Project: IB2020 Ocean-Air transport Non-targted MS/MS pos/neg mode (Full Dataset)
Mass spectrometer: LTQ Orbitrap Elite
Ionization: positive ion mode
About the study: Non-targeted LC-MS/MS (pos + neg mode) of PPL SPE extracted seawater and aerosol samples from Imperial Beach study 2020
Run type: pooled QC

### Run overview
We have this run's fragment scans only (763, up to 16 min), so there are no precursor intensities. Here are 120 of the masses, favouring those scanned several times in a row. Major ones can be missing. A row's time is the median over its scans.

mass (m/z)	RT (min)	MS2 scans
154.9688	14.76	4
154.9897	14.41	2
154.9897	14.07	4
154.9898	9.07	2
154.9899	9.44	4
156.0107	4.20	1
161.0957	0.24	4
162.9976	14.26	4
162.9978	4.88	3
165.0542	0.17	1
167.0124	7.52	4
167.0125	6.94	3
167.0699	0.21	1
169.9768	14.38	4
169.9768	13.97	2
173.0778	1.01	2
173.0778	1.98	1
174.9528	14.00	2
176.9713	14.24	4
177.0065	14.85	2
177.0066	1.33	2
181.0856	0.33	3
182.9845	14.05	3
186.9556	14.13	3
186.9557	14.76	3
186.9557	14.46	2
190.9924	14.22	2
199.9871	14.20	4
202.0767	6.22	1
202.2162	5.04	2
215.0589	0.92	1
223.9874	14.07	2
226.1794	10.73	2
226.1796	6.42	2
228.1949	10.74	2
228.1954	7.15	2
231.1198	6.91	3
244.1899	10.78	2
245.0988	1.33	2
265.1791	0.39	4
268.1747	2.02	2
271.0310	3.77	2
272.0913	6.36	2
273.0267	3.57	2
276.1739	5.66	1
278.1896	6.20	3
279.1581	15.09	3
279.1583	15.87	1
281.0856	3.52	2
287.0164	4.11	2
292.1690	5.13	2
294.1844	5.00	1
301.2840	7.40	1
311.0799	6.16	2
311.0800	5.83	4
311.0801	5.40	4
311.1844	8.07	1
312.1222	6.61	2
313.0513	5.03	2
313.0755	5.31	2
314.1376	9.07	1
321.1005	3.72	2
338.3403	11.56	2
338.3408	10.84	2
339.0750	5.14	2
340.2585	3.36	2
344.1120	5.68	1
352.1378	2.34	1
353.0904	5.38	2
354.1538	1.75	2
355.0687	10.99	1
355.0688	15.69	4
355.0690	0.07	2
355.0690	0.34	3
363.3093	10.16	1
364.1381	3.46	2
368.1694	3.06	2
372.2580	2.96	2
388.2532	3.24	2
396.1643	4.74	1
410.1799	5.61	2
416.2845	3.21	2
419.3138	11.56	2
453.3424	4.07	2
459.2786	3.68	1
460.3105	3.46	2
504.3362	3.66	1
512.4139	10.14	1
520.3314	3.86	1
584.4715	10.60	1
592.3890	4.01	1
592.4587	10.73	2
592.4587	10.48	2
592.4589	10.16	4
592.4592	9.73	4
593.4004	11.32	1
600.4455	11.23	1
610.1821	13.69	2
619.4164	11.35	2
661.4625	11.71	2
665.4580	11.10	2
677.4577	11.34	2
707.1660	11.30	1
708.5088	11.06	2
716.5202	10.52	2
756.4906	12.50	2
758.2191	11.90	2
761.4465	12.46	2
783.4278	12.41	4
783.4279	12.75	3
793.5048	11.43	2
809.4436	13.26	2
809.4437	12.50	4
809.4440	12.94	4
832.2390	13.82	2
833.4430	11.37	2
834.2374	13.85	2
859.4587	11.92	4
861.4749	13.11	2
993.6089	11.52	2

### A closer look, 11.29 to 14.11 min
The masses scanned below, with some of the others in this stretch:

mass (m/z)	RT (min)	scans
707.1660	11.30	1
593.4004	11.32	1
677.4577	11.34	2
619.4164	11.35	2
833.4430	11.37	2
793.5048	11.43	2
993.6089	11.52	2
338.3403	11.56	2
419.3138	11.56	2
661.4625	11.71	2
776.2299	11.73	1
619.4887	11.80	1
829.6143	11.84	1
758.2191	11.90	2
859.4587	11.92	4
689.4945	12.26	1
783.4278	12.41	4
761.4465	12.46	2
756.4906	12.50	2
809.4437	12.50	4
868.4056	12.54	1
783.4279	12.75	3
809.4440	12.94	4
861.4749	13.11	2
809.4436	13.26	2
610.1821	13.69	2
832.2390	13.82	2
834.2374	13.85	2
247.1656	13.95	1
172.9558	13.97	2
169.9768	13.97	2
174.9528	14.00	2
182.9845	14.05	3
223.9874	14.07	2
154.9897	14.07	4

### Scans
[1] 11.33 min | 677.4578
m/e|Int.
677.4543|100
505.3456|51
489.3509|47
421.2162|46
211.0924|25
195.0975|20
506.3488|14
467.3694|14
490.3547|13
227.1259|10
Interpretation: Ion formula probably C37H66NaO9+.
Annotated peaks:
  m/z 195.0975 C9H16NaO3+
  m/z 211.0924 C9H16NaO4+
  m/z 227.1259 C12H19O4+
  m/z 421.2162 C21H34NaO7+
  m/z 467.3694 C28H51O5+
  m/z 489.3509 C28H50NaO5+
  m/z 505.3456 C28H50NaO6+
  m/z 677.4543 C37H66NaO9+ precursor

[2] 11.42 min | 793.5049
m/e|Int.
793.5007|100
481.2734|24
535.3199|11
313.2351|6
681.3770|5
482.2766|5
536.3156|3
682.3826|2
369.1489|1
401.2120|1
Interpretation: Ion formula probably C42H74NaO12+. Estimated probability 0.58.
Candidates for C42H74O12 [M+Na]+, with the chance of each:
  0.11 CCCCC(CC)COC(=O)CCCCC(=O)OCC(C)COC(=O)CCCCC(=O)OCC(C)COC(=O)CCCCC(=O)OCC(CC)CCCC (in silico)
  0.89 other
Annotated peaks:
  m/z 313.2351 C18H33O4+
  m/z 369.1489 C16H26NaO8+
  m/z 401.2120 C18H34NaO8+
  m/z 481.2734 C24H42NaO8+
  m/z 535.3199 C28H48NaO8+
  m/z 681.3770 C34H58NaO12+
  m/z 793.5007 C42H74NaO12+ precursor

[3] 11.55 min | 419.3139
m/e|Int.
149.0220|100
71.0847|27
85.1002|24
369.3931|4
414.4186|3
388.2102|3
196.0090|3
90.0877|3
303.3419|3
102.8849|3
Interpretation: Likely Diisononyl phthalate, CC(C)CCCCCCOC(=O)c1ccccc1C(=O)OCCCCCCC(C)C or a close isomer (C26H42O4, [M+H]+). A better scan would help confirm this. Estimated probability 0.76.
Candidates for C26H42O4 [M+H]+, with the chance of each:
  0.41 Diisononyl phthalate, CC(C)CCCCCCOC(=O)c1ccccc1C(=O)OCCCCCCC(C)C
  0.07 Maxacalcitol, C=C1C(=CC=C2CCCC3(C)C2CCC3C(C)OCCC(C)(C)O)CC(O)CC1O
  0.05 Bis(3,5,5-trimethylhexyl) phthalate, CC(CCOC(=O)c1ccccc1C(=O)OCCC(C)CC(C)(C)C)CC(C)(C)C
  0.05 Dinonyl phthalate, CCCCCCCCCOC(=O)c1ccccc1C(=O)OCCCCCCCCC
  0.03 2-(16-methylheptadecoxycarbonyl)benzoic acid, CC(C)CCCCCCCCCCCCCCCOC(=O)c1ccccc1C(=O)O
  0.39 other
Annotated peaks:
  m/z 71.0847 C5H11+
  m/z 85.1002 C6H13+
  m/z 149.0220 C8H5O3+

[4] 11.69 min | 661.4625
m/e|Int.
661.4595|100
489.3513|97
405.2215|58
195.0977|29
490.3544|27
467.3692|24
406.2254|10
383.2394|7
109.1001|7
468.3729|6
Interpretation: Ion formula probably C37H66NaO8+.
Annotated peaks:
  m/z 109.1001 C8H13+
  m/z 195.0977 C9H16NaO3+
  m/z 383.2394 C21H35O6+
  m/z 405.2215 C21H34NaO6+
  m/z 467.3692 C28H51O5+
  m/z 489.3513 C28H50NaO5+
  m/z 661.4595 C37H66NaO8+ precursor

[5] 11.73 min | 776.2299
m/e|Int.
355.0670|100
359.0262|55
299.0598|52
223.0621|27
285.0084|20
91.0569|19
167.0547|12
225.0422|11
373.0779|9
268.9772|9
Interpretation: Likely siloxane background ion. Estimated probability 0.95.

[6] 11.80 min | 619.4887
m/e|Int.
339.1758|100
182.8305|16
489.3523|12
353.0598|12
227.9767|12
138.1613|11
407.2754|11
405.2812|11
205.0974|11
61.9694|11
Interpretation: Ion formula probably C36H68NaO6+.

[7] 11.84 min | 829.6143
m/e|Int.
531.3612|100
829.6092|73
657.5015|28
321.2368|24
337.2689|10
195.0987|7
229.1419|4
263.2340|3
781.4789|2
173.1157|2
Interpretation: Ion formula probably C48H86NaO9+.
Annotated peaks:
  m/z 229.1419 C12H21O4+
  m/z 321.2368 C18H34NaO3+
  m/z 337.2689 C19H38NaO3+
  m/z 531.3612 C30H52NaO6+
  m/z 657.5015 C39H70NaO6+
  m/z 829.6092 C48H86NaO9+ precursor

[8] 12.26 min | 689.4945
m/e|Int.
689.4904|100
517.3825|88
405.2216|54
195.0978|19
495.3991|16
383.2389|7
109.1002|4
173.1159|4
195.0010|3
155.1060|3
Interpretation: Ion formula probably C39H70NaO8+.
Annotated peaks:
  m/z 109.1002 C8H13+
  m/z 173.1159 C9H17O3+
  m/z 195.0978 C9H16NaO3+
  m/z 383.2389 C21H35O6+
  m/z 405.2216 C21H34NaO6+
  m/z 517.3825 C30H54NaO5+
  m/z 689.4904 C39H70NaO8+ precursor

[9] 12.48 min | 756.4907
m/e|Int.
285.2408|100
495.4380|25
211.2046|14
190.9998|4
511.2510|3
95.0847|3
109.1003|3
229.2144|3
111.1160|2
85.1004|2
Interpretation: sulfoquinovosyldiacylglycerol; SQDG 14:0_14:0; C37H70O12S; [M+NH4]+.
Annotated peaks:
  m/z 211.2046 C14H27O+
  m/z 285.2408 C17H33O3+
  m/z 495.4380 C31H59O4+

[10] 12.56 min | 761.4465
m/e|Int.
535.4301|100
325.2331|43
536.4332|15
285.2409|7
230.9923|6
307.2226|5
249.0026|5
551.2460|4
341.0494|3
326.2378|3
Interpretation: Comes out with scan 9, and together they fit one molecule, C37H70O12S, as [M+NH4]+ there and [M+Na]+ here. Tentatively the lipid SQDG 28:0 (C37H70O12S, [M+Na]+). Estimated probability 0.69.
Annotated peaks:
  m/z 230.9923 C6H8NaO6S+
  m/z 249.0026 C6H10NaO7S+
  m/z 285.2409 C17H33O3+
  m/z 307.2226 C17H32NaO3+
  m/z 325.2331 C17H34NaO4+

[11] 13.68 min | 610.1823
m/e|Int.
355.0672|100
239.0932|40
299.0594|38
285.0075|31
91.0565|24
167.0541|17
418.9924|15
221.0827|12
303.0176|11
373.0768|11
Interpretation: Likely siloxane background ion. Estimated probability 0.95.

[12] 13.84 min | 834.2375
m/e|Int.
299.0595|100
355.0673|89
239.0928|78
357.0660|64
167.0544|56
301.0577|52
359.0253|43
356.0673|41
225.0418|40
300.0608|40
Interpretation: No confident formula. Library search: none.

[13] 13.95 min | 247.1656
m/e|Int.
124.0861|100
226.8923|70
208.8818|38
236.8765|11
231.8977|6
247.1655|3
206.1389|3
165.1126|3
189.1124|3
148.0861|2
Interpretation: Likely inorganic or metal-containing ion. A better scan would help confirm this. Estimated probability 0.78.

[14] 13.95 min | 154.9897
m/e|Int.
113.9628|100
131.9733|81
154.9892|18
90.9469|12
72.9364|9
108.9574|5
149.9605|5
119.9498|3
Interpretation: Likely inorganic or metal-containing ion. Estimated probability 0.80.

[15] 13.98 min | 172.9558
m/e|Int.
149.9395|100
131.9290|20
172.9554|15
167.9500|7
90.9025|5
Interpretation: Likely inorganic or metal-containing ion. Estimated probability 0.65.

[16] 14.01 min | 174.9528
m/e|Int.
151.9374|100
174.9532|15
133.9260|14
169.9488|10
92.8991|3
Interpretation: Likely inorganic or metal-containing ion. Estimated probability 0.80.

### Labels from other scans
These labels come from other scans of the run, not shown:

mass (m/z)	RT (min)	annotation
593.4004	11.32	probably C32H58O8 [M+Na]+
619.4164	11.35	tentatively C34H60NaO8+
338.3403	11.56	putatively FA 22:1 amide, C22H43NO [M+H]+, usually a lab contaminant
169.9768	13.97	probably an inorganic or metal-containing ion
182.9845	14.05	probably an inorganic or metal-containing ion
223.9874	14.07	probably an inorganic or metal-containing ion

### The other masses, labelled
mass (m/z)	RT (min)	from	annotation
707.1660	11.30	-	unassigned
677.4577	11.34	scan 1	tentatively C37H66NaO9+
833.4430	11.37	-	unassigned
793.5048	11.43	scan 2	tentatively C42H74NaO12+
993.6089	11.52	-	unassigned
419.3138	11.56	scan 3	likely Diisononyl phthalate or an isomer, C26H42O4 [M+H]+, usually a lab contaminant
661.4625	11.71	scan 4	tentatively C37H66NaO8+
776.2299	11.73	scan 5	probably a siloxane background ion
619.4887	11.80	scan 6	tentatively C36H68NaO6+
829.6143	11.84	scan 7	tentatively C48H86NaO9+
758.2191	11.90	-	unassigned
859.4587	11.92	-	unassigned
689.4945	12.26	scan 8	tentatively C39H70NaO8+
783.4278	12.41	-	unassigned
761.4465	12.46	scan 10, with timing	probably [M+Na]+ of the molecule that gives 756.4906 (SQDG 14:0_14:0)
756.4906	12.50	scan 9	SQDG 14:0_14:0, C37H70O12S [M+NH4]+
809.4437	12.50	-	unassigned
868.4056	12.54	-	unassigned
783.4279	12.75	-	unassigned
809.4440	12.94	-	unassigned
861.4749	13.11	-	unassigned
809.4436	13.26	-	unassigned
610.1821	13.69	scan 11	probably a siloxane background ion
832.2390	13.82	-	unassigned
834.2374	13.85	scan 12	unassigned
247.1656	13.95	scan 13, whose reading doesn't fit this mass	unassigned
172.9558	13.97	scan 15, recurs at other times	probably an inorganic or metal-containing ion (perhaps background, or a peak's tail)
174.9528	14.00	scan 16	probably an inorganic or metal-containing ion
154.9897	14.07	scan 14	probably an inorganic or metal-containing ion

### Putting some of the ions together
- At 12.50 min, 2 masses probably come from one molecule, SQDG 14:0_14:0 (C37H70O12S): 756.4906 [M+NH4]+ and 761.4465 [M+Na]+.